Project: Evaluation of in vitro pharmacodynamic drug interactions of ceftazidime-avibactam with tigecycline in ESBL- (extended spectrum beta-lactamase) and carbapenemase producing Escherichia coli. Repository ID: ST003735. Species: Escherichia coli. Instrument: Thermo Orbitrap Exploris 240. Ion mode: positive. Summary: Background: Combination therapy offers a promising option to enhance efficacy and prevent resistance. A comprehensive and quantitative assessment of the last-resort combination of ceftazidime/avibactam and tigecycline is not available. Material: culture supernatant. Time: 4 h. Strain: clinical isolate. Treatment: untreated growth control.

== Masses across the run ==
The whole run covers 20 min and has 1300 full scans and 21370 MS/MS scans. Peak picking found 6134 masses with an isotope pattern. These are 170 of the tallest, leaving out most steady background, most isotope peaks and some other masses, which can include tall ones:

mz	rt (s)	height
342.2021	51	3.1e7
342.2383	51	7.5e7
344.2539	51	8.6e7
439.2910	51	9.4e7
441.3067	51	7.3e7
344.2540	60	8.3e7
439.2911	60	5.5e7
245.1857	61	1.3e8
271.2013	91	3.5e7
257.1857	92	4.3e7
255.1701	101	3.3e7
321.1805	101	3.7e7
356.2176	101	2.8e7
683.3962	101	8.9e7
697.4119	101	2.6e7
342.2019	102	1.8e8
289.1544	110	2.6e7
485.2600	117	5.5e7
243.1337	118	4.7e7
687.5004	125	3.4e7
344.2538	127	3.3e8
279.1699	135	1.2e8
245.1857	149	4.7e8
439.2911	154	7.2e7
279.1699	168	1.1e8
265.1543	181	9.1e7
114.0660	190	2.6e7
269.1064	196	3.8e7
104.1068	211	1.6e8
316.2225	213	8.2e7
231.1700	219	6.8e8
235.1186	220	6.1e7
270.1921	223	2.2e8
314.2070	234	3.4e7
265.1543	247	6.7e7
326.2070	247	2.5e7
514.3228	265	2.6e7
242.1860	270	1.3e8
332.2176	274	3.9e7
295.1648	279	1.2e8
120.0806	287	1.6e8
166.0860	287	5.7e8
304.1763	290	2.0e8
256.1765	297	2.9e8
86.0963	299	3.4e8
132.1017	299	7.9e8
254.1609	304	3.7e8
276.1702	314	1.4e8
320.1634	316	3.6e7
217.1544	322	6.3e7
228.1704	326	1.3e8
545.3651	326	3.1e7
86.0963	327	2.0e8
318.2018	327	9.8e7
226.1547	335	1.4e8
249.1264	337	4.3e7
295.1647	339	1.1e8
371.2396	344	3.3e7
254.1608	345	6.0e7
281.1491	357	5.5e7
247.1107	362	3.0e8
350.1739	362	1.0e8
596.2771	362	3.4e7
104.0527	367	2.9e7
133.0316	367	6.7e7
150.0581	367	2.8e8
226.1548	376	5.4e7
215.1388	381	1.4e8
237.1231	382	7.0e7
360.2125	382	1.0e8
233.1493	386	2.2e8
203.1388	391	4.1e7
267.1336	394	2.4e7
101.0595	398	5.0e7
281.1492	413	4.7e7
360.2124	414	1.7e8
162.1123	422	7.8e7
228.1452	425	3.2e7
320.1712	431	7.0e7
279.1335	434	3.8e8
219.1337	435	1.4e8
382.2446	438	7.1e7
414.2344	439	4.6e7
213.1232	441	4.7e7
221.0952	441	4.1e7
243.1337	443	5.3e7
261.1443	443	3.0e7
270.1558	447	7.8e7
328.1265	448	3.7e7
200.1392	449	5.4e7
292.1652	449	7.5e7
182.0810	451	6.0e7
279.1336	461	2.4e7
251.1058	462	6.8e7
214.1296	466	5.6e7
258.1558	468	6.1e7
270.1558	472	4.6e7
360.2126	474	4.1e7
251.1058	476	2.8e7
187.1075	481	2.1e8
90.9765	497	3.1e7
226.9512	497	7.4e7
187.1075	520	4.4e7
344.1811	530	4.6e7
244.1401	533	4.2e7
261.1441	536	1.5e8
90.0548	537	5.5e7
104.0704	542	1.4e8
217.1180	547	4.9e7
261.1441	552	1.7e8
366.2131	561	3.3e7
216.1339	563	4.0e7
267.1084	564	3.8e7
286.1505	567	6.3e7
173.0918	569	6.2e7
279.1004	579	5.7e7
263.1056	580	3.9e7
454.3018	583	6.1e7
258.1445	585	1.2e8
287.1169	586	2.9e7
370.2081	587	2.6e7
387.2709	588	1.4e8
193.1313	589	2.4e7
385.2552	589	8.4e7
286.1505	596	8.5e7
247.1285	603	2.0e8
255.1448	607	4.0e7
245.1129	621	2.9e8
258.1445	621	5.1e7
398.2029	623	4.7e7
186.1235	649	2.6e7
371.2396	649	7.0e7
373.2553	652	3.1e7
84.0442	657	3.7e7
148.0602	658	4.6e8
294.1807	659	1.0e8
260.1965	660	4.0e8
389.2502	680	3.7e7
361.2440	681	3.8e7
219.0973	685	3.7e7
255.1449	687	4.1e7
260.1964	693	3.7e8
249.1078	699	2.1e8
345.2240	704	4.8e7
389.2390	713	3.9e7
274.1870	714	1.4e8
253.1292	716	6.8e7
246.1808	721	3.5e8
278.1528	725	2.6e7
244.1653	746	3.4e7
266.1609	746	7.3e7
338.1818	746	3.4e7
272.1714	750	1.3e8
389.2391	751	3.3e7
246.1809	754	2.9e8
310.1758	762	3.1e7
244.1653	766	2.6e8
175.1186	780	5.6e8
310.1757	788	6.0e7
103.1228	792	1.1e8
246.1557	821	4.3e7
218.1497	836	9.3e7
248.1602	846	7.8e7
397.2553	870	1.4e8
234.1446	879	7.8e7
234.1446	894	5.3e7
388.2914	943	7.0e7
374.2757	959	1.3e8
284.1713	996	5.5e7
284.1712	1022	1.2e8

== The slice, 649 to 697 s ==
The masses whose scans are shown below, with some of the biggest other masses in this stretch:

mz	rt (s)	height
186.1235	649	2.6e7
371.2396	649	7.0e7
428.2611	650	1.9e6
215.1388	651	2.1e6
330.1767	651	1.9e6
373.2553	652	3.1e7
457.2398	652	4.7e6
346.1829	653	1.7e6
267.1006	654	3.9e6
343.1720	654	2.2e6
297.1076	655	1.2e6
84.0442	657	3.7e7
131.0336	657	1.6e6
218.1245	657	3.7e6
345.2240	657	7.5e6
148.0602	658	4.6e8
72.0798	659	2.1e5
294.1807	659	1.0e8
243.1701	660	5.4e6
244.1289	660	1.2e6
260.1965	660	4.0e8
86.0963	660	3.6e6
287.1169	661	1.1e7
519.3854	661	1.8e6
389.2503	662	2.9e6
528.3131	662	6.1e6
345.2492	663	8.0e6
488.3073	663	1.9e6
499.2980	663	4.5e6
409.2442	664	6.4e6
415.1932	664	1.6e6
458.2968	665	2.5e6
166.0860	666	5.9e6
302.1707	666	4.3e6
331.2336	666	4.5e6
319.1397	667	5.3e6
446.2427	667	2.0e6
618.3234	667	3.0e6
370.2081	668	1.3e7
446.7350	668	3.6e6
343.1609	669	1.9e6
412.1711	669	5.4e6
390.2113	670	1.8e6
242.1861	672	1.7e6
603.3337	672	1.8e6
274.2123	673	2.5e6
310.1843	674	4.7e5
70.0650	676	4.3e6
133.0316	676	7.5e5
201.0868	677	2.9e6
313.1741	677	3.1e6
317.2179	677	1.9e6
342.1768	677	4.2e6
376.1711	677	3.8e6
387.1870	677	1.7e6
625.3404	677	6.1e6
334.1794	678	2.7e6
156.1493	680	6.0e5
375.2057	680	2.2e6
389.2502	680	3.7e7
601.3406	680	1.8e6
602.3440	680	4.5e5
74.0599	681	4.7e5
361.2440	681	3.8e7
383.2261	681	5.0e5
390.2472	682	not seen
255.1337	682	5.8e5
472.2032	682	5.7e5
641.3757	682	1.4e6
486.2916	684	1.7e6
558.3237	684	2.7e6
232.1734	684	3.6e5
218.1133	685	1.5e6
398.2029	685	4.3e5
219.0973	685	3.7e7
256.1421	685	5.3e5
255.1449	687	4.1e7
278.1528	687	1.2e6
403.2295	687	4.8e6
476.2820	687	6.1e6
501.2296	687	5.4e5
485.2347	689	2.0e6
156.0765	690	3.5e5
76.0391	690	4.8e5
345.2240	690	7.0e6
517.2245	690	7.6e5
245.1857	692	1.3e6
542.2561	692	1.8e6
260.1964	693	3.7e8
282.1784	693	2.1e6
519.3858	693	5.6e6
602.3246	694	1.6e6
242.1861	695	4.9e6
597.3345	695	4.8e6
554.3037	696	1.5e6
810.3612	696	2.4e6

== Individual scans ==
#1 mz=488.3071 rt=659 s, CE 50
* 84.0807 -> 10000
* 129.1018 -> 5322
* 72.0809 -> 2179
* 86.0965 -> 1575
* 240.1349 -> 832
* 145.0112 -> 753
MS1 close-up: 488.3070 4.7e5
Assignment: Ion formula C22H42N5O7+; adduct and structure open.
Peak assignments: 72.0809 C4H10N+; 84.0807 C5H10N+; 86.0965 C5H12N+; 129.1018 C6H13N2O+; 240.1349 C11H18N3O3+

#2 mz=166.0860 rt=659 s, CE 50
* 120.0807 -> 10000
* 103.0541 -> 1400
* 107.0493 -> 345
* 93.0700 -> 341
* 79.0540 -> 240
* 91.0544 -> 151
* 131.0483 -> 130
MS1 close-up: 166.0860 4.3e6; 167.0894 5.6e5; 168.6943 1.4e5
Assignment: Phenylalanine, C9H11NO2, [M+H]+, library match (level 2). SMILES NC(Cc1ccccc1)C(=O)O. Belongs to Organic acids and derivatives / Carboxylic acids and derivatives.
Peak assignments: 79.0540 C6H7+ (C3H5NO2 lost); 91.0544 C7H7+ (C2H5NO2 lost); 93.0700 C7H9+ (C2H3NO2 lost); 103.0541 C8H7+ (CH5NO2 lost); 107.0493 C7H7O+ (C2H5NO lost); 120.0807 C8H10N+ (CH2O2 lost); 131.0483 C9H7O+ (H2O + NH3 lost)

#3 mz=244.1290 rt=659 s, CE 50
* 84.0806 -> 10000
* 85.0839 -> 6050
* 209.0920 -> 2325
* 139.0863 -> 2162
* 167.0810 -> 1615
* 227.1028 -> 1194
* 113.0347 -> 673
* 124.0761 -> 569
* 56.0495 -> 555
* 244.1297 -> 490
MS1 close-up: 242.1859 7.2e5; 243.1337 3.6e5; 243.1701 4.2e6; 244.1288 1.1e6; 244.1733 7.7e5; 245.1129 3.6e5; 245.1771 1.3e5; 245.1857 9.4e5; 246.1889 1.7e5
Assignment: Ion formula C10H18N3O4+; adduct and structure open. Likely class: Carboxylic acids and derivatives.
Peak assignments: 56.0495 C3H6N+ (C7H12N2O4 lost); 84.0806 C5H10N+ (C5H8N2O4 lost); 113.0347 C4H5N2O2+ (C6H13NO2 lost); 124.0761 C7H10NO+ (C3H8N2O3 lost); 139.0863 C7H11N2O+ (C3H7NO3 lost); 167.0810 C8H11N2O2+ (C2H7NO2 lost); 209.0920 C10H13N2O3+ (H2O + NH3 lost); 227.1028 C10H15N2O4+ (NH3 lost); 244.1297 C10H18N3O4+ (precursor)

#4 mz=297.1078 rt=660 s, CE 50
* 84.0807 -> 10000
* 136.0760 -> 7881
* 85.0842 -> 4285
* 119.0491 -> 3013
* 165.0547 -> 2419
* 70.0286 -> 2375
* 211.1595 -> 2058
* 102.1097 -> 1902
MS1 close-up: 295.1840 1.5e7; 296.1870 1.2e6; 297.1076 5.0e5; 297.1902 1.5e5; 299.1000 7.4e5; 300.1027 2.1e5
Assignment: Ion C13H17N2O6+, likely [M+H]+ of C13H16N2O6; structure open.
Peak assignments: 70.0286 C3H4NO+; 84.0807 C5H10N+; 119.0491 C8H7O+ (C5H10N2O5 lost); 136.0760 C8H10NO+ (C5H7NO5 lost); 165.0547 C9H9O3+ (C4H8N2O3 lost)
Candidates for C13H16N2O6 [M+H]+, with the chance of each: 0.43 Aspartyltyrosine, NC(CC(=O)O)C(=O)NC(Cc1ccc(O)cc1)C(=O)O; 0.31 NC(CC(=O)NC(Cc1ccc(O)cc1)C(=O)O)C(=O)O; 0.26 not listed

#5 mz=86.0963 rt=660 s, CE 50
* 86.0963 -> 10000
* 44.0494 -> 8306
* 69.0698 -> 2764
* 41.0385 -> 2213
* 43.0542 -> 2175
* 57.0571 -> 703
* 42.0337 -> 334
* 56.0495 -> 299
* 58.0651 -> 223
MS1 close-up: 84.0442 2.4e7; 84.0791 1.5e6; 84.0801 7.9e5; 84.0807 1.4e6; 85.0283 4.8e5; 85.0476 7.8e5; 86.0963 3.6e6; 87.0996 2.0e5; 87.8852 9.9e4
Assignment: Ion formula C5H12N+; adduct and structure open. May be an in-source fragment.
Peak assignments: 41.0385 C3H5+ (C2H7N lost); 42.0337 C2H4N+ (C3H8 lost); 43.0542 C3H7+ (C2H5N lost); 44.0494 C2H6N+ (C3H6 lost); 69.0698 C5H9+ (NH3 lost); 86.0963 C5H12N+ (precursor)

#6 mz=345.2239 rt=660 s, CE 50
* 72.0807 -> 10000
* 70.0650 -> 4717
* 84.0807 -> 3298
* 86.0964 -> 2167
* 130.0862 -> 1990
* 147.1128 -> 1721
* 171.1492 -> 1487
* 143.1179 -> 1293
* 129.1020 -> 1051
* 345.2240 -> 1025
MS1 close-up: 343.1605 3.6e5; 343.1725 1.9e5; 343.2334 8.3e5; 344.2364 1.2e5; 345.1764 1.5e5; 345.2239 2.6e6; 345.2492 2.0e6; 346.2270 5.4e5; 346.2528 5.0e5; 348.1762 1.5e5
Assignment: Ion C14H29N6O4+, likely [M+H]+ of C14H28N6O4; structure open.
Peak assignments: 70.0650 C4H8N+; 72.0807 C4H10N+; 84.0807 C5H10N+; 86.0964 C5H12N+; 129.1020 C6H13N2O+; 130.0862 C6H12NO2+; 143.1179 C7H15N2O+; 147.1128 C6H15N2O2+ (C8H14N4O2 lost); 171.1492 C9H19N2O+ (C5H10N4O3 lost); 345.2240 C14H29N6O4+ (precursor)

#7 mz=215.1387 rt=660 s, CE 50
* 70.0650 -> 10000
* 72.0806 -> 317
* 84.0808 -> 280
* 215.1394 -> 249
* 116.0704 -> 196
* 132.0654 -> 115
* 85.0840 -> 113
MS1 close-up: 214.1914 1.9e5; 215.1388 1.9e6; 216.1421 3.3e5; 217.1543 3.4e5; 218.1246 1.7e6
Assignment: Ion formula C10H19N2O3+; adduct and structure open. Likely class: Carboxylic acids and derivatives. May be an in-source fragment.
Peak assignments: 70.0650 C4H8N+ (C6H11NO3 lost); 215.1394 C10H19N2O3+ (precursor)

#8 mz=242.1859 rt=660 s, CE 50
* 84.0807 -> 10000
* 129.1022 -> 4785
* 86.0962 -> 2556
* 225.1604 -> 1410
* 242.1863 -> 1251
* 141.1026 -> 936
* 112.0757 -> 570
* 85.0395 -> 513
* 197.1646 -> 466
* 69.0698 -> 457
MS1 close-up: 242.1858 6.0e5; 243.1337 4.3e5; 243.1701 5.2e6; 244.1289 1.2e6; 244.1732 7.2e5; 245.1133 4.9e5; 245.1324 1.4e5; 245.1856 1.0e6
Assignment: Ion C12H24N3O2+, likely [M+H]+ of C12H23N3O2; structure open.
Peak assignments: 69.0698 C5H9+ (C7H15N3O2 lost); 84.0807 C5H10N+ (C7H14N2O2 lost); 85.0395 C3H5N2O+ (C9H19NO lost); 86.0962 C5H12N+ (C7H12N2O2 lost); 112.0757 C6H10NO+ (C6H14N2O lost); 129.1022 C6H13N2O+ (C6H11NO lost); 141.1026 C7H13N2O+ (C5H11NO lost); 197.1646 C11H21N2O+ (CH3NO lost); 225.1604 C12H21N2O2+ (NH3 lost); 242.1863 C12H24N3O2+ (precursor)
Candidates for C12H23N3O2 [M+H]+, with the chance of each: 0.24 3-(4-aminobutyl)-6-(2-methylpropyl)piperazine-2,5-dione, CC(C)CC1NC(=O)C(CCCCN)NC1=O; 0.04 3-(4-aminobutyl)-6-[(2S)-butan-2-yl]piperazine-2,5-dione, CCC(C)C1NC(=O)C(CCCCN)NC1=O (in silico); 0.72 not listed

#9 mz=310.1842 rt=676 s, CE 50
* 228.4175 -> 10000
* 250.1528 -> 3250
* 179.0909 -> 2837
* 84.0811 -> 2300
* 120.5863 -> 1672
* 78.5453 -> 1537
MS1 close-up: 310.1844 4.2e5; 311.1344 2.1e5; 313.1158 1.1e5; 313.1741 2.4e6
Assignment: Ion formula C12H25N5NaO3+; adduct and structure open. Another ion of the same compound would help confirm this. Some main peaks are unassigned, so the spectrum may be mixed.

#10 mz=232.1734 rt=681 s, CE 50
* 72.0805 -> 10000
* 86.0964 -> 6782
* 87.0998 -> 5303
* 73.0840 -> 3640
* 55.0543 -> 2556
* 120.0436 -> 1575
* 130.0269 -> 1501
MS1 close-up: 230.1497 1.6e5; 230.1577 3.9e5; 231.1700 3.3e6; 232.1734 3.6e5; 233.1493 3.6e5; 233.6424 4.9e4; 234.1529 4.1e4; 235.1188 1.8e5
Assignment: Tentatively ValylIsoleucine, CCC(C)C(NC(=O)C(N)C(C)C)C(=O)O or a related isomer (C11H22N2O3, [M+H]+). Likely class: Carboxylic acids and derivatives. The selected precursor is its M+1 isotope peak.

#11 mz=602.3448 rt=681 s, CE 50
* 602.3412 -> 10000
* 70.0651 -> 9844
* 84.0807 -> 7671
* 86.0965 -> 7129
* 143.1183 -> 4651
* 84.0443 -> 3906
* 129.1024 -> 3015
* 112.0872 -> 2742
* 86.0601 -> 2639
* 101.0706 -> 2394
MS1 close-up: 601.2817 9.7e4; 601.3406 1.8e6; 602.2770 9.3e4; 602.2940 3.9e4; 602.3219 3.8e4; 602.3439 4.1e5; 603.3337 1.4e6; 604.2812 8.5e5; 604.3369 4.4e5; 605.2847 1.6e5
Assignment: Ion formula C24H45N10O8+; adduct and structure open. The selected precursor is its M+1 isotope peak.

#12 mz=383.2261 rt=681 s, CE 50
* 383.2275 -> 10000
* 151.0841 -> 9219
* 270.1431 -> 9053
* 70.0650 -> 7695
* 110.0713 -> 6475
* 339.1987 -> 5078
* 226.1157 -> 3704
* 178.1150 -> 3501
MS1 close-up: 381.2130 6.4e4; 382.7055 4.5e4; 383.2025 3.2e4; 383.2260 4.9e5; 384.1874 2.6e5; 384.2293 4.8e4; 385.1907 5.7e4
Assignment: Tentatively Thr-Lys-Ile, CCC(C)C(NC(=O)C(CCCCN)NC(=O)C(N)C(C)O)C(=O)O or a related isomer (C16H32N4O5, [M+Na]+).
Peak assignments: 70.0650 C4H8N+; 110.0713 C5H8N3+; 151.0841 C6H12N2NaO+; 226.1157 C8H17N3NaO3+ (C8H15NO2 lost); 270.1431 C10H21N3NaO4+ (C6H11NO lost); 383.2275 C16H32N4NaO5+ (precursor)
Candidates for C16H32N4O5 [M+Na]+, with the chance of each: 0.06 Thr-Lys-Ile, CCC(C)C(NC(=O)C(CCCCN)NC(=O)C(N)C(C)O)C(=O)O; 0.04 Thr-Lys-Leu, CC(C)CC(NC(=O)C(CCCCN)NC(=O)C(N)C(C)O)C(=O)O; 0.90 not listed

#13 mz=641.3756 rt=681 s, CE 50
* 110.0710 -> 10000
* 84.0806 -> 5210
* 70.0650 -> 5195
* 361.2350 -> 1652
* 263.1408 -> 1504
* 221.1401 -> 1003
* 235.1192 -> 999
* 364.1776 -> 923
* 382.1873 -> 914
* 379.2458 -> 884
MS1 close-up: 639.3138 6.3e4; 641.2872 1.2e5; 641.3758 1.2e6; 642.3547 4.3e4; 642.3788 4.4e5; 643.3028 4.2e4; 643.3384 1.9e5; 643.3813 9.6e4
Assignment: Tentatively CCC(C)C(NC(=O)C(N)CCCCN)C(=O)NC(Cc1cnc[nH]1)C(=O)N1CCCC1C(=O)NC(Cc1ccccc1)C(=O)O or a related isomer (C32H48N8O6, [M+H]+).
Peak assignments: 70.0650 C4H8N+; 84.0806 C5H10N+; 110.0710 C5H8N3+; 235.1192 C11H15N4O2+; 263.1408 C17H17N3+•; 361.2350 C18H29N6O2+; 382.1873 C20H24N5O3+
Candidates for C32H48N8O6 [M+H]+, with the chance of each: 0.24 CCC(C)C(NC(=O)C(N)CCCCN)C(=O)NC(Cc1cnc[nH]1)C(=O)N1CCCC1C(=O)NC(Cc1ccccc1)C(=O)O; 0.04 CC(C)CC(NC(=O)C(N)CCCCN)C(=O)NC(Cc1cnc[nH]1)C(=O)N1CCCC1C(=O)NC(Cc1ccccc1)C(=O)O (in silico); 0.72 not listed

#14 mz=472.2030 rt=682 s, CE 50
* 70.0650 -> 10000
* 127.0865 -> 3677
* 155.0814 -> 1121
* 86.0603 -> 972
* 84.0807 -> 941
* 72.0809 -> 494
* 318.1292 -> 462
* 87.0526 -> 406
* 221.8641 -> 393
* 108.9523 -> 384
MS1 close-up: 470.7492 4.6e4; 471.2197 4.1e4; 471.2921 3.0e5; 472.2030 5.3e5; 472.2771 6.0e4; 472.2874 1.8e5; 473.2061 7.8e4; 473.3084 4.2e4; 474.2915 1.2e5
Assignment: Ion C19H30N5O9+, likely [M+H]+ of C19H29N5O9; structure open.
Peak assignments: 70.0650 C4H8N+; 72.0809 C4H10N+; 84.0807 C5H10N+; 86.0603 C4H8NO+; 127.0865 C6H11N2O+; 155.0814 C7H11N2O2+; 318.1292 C12H20N3O7+ (C7H10N2O2 lost)

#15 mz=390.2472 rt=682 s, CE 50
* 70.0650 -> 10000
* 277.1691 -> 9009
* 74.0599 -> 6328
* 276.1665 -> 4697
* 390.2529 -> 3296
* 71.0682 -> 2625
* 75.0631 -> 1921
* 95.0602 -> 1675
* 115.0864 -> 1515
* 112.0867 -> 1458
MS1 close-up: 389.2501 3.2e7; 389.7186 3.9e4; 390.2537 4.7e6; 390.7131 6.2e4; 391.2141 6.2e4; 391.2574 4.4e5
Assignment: By mass alone: 115.0864 C5H11N2O+, 112.0867 C5H10N3+, 95.0602 C5H7N2+, 74.0599 C3H8NO+, 70.0650 C4H8N+.

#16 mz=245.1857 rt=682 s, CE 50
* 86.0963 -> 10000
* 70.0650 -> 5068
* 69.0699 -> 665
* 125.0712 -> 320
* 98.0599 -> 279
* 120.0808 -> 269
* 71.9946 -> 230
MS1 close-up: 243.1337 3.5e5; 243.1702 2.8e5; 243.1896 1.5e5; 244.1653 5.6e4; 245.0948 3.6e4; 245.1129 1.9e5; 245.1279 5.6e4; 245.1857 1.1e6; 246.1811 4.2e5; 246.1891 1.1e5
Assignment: Tentatively H-Leu-Ile-OH, CCC(C)C(NC(=O)C(N)CC(C)C)C(=O)O or a related isomer (C12H24N2O3, [M+H]+). Likely class: Carboxylic acids and derivatives.
Peak assignments: 69.0699 C5H9+ (C7H16N2O3 lost); 70.0650 C4H8N+ (C8H17NO3 lost); 86.0963 C5H12N+ (C7H13NO3 lost)

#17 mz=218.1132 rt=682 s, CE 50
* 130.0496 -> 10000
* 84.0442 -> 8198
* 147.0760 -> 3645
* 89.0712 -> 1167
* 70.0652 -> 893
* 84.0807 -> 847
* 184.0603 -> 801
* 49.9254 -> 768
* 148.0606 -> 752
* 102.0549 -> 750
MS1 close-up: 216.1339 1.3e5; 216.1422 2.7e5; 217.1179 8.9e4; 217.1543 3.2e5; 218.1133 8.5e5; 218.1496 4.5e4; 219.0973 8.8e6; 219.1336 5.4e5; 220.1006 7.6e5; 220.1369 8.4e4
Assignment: Likely Alanyl-l-glutamine, CC(N)C(=O)NC(CCC(N)=O)C(=O)O or a close isomer (C8H15N3O4, [M+H]+). Likely class: Carboxylic acids and derivatives.
Peak assignments: 70.0652 C4H8N+ (C4H8N2O4 lost); 84.0442 C4H6NO+ (C4H10N2O3 lost); 84.0807 C5H10N+ (C3H6N2O4 lost); 89.0712 C3H9N2O+ (C5H7NO3 lost); 102.0549 C4H8NO2+ (C4H8N2O2 lost); 130.0496 C5H8NO3+ (C3H8N2O lost); 147.0760 C5H11N2O3+ (C3H5NO lost); 148.0606 C5H10NO4+ (C3H6N2 lost)

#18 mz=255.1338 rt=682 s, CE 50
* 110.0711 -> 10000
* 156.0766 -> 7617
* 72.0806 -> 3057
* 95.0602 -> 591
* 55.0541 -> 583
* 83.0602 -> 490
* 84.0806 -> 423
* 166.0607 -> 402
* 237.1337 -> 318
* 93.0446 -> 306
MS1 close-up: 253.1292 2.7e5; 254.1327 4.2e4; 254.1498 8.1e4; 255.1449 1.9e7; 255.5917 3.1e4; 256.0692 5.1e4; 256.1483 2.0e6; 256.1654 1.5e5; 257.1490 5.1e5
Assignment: By mass alone: 110.0711 C5H8N3+, 95.0602 C5H7N2+, 72.0806 C4H10N+, 55.0541 C4H7+. The spectrum may be mixed.

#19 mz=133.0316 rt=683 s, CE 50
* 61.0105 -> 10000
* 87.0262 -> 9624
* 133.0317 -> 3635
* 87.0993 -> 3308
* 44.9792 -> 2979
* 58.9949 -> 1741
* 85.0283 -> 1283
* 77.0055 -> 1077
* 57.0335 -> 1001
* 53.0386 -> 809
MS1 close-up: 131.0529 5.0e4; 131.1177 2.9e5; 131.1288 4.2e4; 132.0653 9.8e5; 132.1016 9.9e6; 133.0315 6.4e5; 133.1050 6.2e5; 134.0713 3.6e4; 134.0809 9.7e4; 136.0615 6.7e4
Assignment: Ion C5H9O2S+, likely [M+H]+ of C5H8O2S; structure open.
Peak assignments: 44.9792 CHS+ (C4H8O2 lost); 53.0386 C4H5+ (CH4O2S lost); 57.0335 C3H5O+ (C2H4OS lost); 58.9949 C2H3S+ (C3H6O2 lost); 61.0105 C2H5S+ (C3H4O2 lost); 77.0055 C2H5OS+ (C3H4O lost); 85.0283 C4H5O2+ (CH4S lost); 87.0262 C4H7S+ (CH2O2 lost); 133.0317 C5H9O2S+ (precursor)
Candidates for C5H8O2S [M+H]+, with the chance of each: 0.19 3-methylsulfanyloxolan-2-one, CSC1CCOC1=O; 0.81 not listed

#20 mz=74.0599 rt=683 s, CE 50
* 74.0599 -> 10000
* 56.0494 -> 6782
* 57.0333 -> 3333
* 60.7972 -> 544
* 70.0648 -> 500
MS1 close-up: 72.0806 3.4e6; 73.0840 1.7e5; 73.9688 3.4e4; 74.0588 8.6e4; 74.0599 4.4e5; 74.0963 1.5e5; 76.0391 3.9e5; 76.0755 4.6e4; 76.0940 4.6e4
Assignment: Ion C3H8NO+, likely [M+H]+ of C3H7NO; structure open.
Peak assignments: 56.0494 C3H6N+ (H2O lost); 57.0333 C3H5O+ (NH3 lost); 74.0599 C3H8NO+ (precursor)
Candidates for C3H7NO [M+H]+, with the chance of each: 0.46 Aminoacetone, CC(=O)CN; 0.54 not listed

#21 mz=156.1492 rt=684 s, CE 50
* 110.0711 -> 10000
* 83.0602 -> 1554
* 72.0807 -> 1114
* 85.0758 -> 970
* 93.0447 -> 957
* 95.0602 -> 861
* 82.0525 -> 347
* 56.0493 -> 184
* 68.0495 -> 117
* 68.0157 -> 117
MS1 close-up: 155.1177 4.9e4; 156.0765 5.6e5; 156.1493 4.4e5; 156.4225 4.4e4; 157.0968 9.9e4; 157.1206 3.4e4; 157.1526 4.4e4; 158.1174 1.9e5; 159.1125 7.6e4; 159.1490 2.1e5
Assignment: Ion C8H18N3+, likely [M+H]+ of C8H17N3; structure open. Some main peaks are unassigned, so the spectrum may be mixed. The spectrum may be mixed.

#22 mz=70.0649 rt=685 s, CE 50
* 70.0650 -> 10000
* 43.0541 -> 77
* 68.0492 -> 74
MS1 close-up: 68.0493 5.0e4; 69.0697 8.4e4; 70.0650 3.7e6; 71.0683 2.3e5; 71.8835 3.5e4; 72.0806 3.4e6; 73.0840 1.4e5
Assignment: Ion formula C4H8N+; adduct and structure open. May be an in-source fragment.
Peak assignments: 43.0541 C3H7+ (HCN lost); 70.0650 C4H8N+ (precursor)

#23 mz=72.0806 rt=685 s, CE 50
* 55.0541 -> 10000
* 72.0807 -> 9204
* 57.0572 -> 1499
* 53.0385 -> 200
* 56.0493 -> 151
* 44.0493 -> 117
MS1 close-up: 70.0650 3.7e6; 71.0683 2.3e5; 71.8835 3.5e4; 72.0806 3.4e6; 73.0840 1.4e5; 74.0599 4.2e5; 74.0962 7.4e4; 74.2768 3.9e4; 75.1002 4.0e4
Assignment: Ion formula C4H10N+; adduct and structure open. May be an in-source fragment.
Peak assignments: 55.0541 C4H7+ (NH3 lost); 72.0807 C4H10N+ (precursor)

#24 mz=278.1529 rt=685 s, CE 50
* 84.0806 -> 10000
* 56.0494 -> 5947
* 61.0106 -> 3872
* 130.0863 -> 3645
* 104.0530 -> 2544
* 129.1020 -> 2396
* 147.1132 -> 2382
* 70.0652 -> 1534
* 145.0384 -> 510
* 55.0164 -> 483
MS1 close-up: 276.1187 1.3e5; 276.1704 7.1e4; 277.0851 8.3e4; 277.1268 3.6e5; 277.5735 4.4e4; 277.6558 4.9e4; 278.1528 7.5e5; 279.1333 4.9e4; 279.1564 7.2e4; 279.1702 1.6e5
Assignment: Tentatively methionyllysine, CSCCC(N)C(=O)NC(CCCCN)C(=O)O or a related isomer (C11H23N3O3S, [M+H]+). Likely class: Carboxylic acids and derivatives.
Peak assignments: 56.0494 C3H6N+; 61.0106 C2H5S+; 70.0652 C4H8N+; 84.0806 C5H10N+ (C6H14N2O3S lost); 104.0530 C4H10NS+ (C7H14N2O3 lost); 129.1020 C6H13N2O+ (C5H11NO2S lost); 130.0863 C6H12NO2+ (C5H12N2OS lost); 147.1132 C6H15N2O2+ (C5H9NOS lost)

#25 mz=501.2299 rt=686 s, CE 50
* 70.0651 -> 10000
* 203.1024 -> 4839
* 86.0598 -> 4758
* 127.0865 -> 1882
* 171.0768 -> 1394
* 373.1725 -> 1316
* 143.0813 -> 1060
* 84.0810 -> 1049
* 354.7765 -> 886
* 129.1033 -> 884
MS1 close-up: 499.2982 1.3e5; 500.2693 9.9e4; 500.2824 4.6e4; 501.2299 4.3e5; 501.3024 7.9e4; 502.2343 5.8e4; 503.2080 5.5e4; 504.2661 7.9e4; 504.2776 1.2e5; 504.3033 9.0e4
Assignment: Ion C20H33N6O9+, likely [M+H]+ of C20H32N6O9; structure open.
Peak assignments: 70.0651 C4H8N+; 84.0810 C5H10N+; 86.0598 C4H8NO+; 127.0865 C6H11N2O+; 143.0813 C6H11N2O2+; 171.0768 C7H11N2O3+; 203.1024 C8H15N2O4+

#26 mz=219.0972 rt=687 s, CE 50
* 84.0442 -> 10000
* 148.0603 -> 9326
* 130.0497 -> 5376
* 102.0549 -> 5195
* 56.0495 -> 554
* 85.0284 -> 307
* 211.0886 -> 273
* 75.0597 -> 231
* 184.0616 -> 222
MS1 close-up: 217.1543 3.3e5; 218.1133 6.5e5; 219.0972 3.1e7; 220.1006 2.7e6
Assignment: Likely Alanine glutamate, CC(N)C(=O)NC(CCC(=O)O)C(=O)O or a close isomer (C8H14N2O5, [M+H]+).
Peak assignments: 56.0495 C3H6N+ (C5H9NO5 lost); 84.0442 C4H6NO+ (C4H9NO4 lost); 102.0549 C4H8NO2+ (C4H7NO3 lost); 130.0497 C5H8NO3+ (C3H7NO2 lost); 148.0603 C5H10NO4+ (C3H5NO lost)

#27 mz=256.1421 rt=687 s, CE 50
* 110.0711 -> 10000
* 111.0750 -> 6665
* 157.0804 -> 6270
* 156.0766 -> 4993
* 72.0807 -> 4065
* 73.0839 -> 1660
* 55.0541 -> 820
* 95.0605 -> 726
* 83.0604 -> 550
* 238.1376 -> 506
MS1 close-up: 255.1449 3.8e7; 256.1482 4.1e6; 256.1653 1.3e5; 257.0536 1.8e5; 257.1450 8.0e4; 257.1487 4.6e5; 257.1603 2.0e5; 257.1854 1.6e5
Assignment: By mass alone: 156.0766 C6H10N3O2+, 110.0711 C5H8N3+, 95.0605 C5H7N2+, 83.0604 C4H7N2+, 72.0807 C4H10N+, 55.0541 C4H7+. The spectrum may be mixed.

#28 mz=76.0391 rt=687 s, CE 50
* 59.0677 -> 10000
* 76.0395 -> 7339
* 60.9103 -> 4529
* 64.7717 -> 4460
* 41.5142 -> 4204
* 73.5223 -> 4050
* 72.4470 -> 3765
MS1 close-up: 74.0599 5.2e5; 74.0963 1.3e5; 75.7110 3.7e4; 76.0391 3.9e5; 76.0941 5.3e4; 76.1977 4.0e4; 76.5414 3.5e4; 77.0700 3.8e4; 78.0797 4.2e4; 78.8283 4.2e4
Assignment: Best ion formula, uncertain: C2H6NO2+. A better scan would help confirm this. Some main peaks are unassigned, so the spectrum may be mixed.

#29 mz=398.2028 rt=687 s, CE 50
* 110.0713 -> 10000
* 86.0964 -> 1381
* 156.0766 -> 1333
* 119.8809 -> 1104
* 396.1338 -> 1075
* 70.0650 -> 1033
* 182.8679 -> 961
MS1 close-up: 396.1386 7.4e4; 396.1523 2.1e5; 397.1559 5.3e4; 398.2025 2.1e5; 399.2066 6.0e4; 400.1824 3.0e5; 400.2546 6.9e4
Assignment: Tentatively CC(C)CC(NC(=O)C(N)Cc1cnc[nH]1)C(=O)NC(CCC(=O)O)C(=O)O or a related isomer (C17H27N5O6, [M+H]+). Likely class: Polypeptides.
Peak assignments: 70.0650 C4H8N+; 86.0964 C5H12N+; 110.0713 C5H8N3+; 156.0766 C6H10N3O2+

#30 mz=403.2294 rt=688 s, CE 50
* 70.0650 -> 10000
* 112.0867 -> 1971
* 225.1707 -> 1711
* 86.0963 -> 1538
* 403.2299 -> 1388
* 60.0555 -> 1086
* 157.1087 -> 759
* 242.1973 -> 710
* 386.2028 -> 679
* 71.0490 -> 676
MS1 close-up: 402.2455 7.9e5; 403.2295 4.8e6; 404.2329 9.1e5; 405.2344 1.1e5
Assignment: Tentatively Arg-Ile-Asp, CCC(C)C(NC(=O)C(N)CCCN=C(N)N)C(=O)NC(CC(=O)O)C(=O)O or a related isomer (C16H30N6O6, [M+H]+). Likely class: Polypeptides.
Peak assignments: 70.0650 C4H8N+; 71.0490 C4H7O+; 86.0963 C5H12N+; 112.0867 C5H10N3+; 157.1087 C6H13N4O+; 225.1707 C11H21N4O+ (C5H10N2O5 lost); 242.1973 C11H24N5O+ (C5H7NO5 lost); 386.2028 C16H28N5O6+ (NH3 lost); 403.2299 C16H31N6O6+ (precursor)
Candidates for C16H30N6O6 [M+H]+, with the chance of each: 0.27 Arg-Ile-Asp, CCC(C)C(NC(=O)C(N)CCCN=C(N)N)C(=O)NC(CC(=O)O)C(=O)O; 0.06 Arg-Leu-Asp, CC(C)CC(NC(=O)C(N)CCCN=C(N)N)C(=O)NC(CC(=O)O)C(=O)O; 0.67 not listed

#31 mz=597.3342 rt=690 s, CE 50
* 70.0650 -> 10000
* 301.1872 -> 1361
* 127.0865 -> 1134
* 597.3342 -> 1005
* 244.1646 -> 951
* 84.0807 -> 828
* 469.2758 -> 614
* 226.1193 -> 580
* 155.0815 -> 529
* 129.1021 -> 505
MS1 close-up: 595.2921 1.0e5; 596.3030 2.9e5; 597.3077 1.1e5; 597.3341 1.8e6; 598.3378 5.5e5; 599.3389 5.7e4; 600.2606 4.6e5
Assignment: Ion C26H45N8O8+, likely [M+H]+ of C26H44N8O8; structure open.
Peak assignments: 70.0650 C4H8N+; 84.0807 C5H10N+; 127.0865 C6H11N2O+; 129.1021 C6H13N2O+; 155.0815 C7H11N2O2+; 226.1193 C10H16N3O3+; 244.1646 C11H22N3O3+; 469.2758 C21H37N6O6+ (C5H8N2O2 lost); 597.3342 C26H45N8O8+ (precursor)
Candidates for C26H44N8O8 [M+H]+, with the chance of each: 0.19 CC(N)C(=O)NCC(=O)N1CCCC1C(=O)NC(C)C(=O)NCC(=O)N1CCCC1C(=O)NC(CCCCN)C(=O)O (in silico); 0.81 not listed

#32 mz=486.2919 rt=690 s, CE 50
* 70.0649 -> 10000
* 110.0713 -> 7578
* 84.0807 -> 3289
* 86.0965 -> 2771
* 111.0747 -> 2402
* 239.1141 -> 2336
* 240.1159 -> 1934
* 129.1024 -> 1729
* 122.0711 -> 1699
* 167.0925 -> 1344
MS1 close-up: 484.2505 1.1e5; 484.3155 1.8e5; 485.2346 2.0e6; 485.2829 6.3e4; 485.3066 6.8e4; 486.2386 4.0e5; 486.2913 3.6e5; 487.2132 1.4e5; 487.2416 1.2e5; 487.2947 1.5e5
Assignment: Ion formula C22H40N5O7+; adduct and structure open. Likely class: Polypeptides.
Peak assignments: 70.0649 C4H8N+; 84.0807 C5H10N+; 86.0965 C5H12N+; 110.0713 C5H8N3+; 122.0711 C6H8N3+; 129.1024 C6H13N2O+; 167.0925 C7H11N4O+; 239.1141 C10H15N4O3+

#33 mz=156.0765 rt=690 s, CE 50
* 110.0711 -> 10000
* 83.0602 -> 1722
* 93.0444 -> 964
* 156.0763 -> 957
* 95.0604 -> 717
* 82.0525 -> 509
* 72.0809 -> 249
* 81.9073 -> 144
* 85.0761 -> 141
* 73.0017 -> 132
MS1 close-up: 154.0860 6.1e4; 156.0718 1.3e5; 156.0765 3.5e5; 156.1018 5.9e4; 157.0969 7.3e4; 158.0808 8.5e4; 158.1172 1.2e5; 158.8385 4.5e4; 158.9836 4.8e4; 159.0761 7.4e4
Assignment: [M+H]+ of histidine (C6H9N3O2); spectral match. NC(Cc1cnc[nH]1)C(=O)O. (Organic acids and derivatives > Carboxylic acids and derivatives).
Peak assignments: 83.0602 C4H7N2+ from *Cc1cnc[nH]1; 93.0444 C5H5N2+ (CH5NO2 lost); 95.0604 C5H7N2+ (CH3NO2 lost); 110.0711 C5H8N3+ histidine immonium; 156.0763 C6H10N3O2+ (precursor)

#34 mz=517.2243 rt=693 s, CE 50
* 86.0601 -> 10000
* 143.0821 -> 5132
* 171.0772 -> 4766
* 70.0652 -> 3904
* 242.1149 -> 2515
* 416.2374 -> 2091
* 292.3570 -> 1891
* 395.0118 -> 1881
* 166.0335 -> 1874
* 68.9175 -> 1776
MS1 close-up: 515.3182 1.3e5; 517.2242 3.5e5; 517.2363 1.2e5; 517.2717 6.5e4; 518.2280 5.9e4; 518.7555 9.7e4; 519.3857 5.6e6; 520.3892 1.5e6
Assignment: Ion C20H33N6O10+, likely [M+H]+ of C20H32N6O10; structure open. Likely class: Carboxylic acids and derivatives. A better scan would help confirm this.
Peak assignments: 70.0652 C4H8N+; 86.0601 C4H8NO+; 143.0821 C6H11N2O2+; 171.0772 C7H11N2O3+; 242.1149 C12H18O5+•; 416.2374 C17H32N6O6+•

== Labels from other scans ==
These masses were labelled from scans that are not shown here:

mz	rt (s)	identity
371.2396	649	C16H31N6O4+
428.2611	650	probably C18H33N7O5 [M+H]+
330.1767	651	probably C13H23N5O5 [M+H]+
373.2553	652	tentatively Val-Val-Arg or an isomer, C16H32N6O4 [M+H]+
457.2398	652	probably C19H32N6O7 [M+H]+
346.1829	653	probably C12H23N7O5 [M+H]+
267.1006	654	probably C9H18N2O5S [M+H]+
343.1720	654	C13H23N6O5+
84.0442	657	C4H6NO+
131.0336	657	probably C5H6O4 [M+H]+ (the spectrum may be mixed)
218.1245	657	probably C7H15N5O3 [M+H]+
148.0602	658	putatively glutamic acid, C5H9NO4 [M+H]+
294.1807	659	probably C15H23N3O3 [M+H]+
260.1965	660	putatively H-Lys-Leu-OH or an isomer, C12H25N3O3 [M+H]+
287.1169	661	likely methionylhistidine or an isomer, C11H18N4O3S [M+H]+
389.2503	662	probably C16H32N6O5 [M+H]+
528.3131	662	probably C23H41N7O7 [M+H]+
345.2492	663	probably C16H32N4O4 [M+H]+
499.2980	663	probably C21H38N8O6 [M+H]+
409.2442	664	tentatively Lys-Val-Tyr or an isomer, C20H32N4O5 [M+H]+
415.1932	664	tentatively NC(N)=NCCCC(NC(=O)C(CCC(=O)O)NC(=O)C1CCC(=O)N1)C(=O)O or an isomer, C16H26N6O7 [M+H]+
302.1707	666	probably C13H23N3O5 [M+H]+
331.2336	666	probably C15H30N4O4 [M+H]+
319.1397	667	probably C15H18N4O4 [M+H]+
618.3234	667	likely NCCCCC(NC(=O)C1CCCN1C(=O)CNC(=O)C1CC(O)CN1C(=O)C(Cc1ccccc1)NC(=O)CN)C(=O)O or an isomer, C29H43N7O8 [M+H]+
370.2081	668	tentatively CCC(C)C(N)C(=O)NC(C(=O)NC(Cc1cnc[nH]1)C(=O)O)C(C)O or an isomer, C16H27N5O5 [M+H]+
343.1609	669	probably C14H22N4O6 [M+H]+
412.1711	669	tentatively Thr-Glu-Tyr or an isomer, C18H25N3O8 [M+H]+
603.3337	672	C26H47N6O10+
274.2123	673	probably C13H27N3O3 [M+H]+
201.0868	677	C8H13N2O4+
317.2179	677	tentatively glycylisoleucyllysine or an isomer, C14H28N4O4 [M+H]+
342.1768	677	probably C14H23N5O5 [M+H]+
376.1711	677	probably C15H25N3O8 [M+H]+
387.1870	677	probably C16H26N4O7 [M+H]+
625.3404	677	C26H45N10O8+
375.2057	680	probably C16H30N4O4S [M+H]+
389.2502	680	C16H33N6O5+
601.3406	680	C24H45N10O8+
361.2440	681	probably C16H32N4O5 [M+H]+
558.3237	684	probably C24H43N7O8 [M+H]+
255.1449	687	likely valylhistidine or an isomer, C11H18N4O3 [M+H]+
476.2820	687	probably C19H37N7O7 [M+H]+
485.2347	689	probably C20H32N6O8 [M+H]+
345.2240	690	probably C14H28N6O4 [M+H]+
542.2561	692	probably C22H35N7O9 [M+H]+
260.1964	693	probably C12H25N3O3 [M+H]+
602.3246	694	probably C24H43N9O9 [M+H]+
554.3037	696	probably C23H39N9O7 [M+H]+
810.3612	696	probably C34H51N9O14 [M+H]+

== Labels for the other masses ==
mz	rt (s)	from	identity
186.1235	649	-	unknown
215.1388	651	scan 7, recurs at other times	C10H19N2O3+ (perhaps background, or a peak's tail)
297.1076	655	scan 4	probably C13H16N2O6 [M+H]+
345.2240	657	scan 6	probably C14H28N6O4 [M+H]+
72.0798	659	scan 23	C4H10N+
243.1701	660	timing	probably [M+H-NH3]+ of the molecule that gives 260.1965 (putatively H-Lys-Leu-OH or an isomer)
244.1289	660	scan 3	C10H18N3O4+
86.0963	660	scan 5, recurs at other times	C5H12N+ (perhaps background, or a peak's tail)
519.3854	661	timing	probably [2M+H]+ of the molecule that gives 260.1965 (putatively H-Lys-Leu-OH or an isomer)
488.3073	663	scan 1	C22H42N5O7+
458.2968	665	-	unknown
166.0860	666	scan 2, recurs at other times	putatively Phenylalanine, C9H11NO2 [M+H]+ (perhaps background, or a peak's tail)
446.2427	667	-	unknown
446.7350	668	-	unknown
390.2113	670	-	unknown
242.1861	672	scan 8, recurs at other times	probably C12H23N3O2 [M+H]+ (perhaps background, or a peak's tail)
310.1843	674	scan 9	probably C12H25N5NaO3+ (the spectrum may be mixed)
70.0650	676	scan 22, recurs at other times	C4H8N+ (perhaps background, or a peak's tail)
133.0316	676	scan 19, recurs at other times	probably C5H8O2S [M+H]+ (perhaps background, or a peak's tail)
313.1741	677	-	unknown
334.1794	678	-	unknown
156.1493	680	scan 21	probably C8H17N3 [M+H]+ (the spectrum may be mixed)
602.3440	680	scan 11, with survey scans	probably an isotope peak of 601.3406
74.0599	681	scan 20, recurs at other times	probably C3H7NO [M+H]+ (perhaps background, or a peak's tail)
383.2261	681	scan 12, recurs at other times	tentatively Thr-Lys-Ile or an isomer, C16H32N4O5 [M+Na]+ (perhaps background, or a peak's tail)
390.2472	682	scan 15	unknown
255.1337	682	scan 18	unknown
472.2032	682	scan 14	probably C19H29N5O9 [M+H]+
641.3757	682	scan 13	tentatively CCC(C)C(NC(=O)C(N)CCCCN)C(=O)NC(Cc1cnc[nH]1)C(=O)N1CCCC1C(=O)NC(Cc1ccccc1)C(=O)O or an isomer, C32H48N8O6 [M+H]+
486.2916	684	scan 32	C22H40N5O7+
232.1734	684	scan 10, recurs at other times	perhaps an isotope peak of C11H23N2O3+ (perhaps background, or a peak's tail)
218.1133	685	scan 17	likely Alanyl-l-glutamine or an isomer, C8H15N3O4 [M+H]+
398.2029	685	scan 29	tentatively CC(C)CC(NC(=O)C(N)Cc1cnc[nH]1)C(=O)NC(CCC(=O)O)C(=O)O or an isomer, C17H27N5O6 [M+H]+
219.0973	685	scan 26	likely Alanine glutamate or an isomer, C8H14N2O5 [M+H]+
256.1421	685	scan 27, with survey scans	probably an isotope peak of 255.1449
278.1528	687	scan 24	tentatively methionyllysine or an isomer, C11H23N3O3S [M+H]+
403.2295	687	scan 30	tentatively Arg-Ile-Asp or an isomer, C16H30N6O6 [M+H]+
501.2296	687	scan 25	probably C20H32N6O9 [M+H]+
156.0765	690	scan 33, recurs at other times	putatively histidine, C6H9N3O2 [M+H]+ (perhaps background, or a peak's tail)
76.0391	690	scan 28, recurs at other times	tentatively C2H6NO2+ (the spectrum may be mixed) (perhaps background, or a peak's tail)
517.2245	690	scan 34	probably C20H32N6O10 [M+H]+
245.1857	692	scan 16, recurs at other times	tentatively H-Leu-Ile-OH or an isomer, C12H24N2O3 [M+H]+ (perhaps background, or a peak's tail)
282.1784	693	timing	probably [M+Na]+ of the molecule that gives 260.1964 (C12H25N3O3)
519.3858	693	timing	probably [2M+H]+ of the molecule that gives 260.1964 (C12H25N3O3)
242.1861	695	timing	probably [M+H-H2O]+ of the molecule that gives 260.1964 (C12H25N3O3)
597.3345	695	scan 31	probably C26H44N8O8 [M+H]+

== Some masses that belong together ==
- At 660 s, 3 masses probably come from one molecule, putatively H-Lys-Leu-OH or an isomer (C12H25N3O3): 260.1965 [M+H]+, 519.3854 [2M+H]+ and 243.1701 [M+H-NH3]+.
- At 693 s, 4 masses probably come from one molecule, C12H25N3O3: 260.1964 [M+H]+, 282.1784 [M+Na]+, 242.1861 [M+H-H2O]+ and 519.3858 [2M+H]+.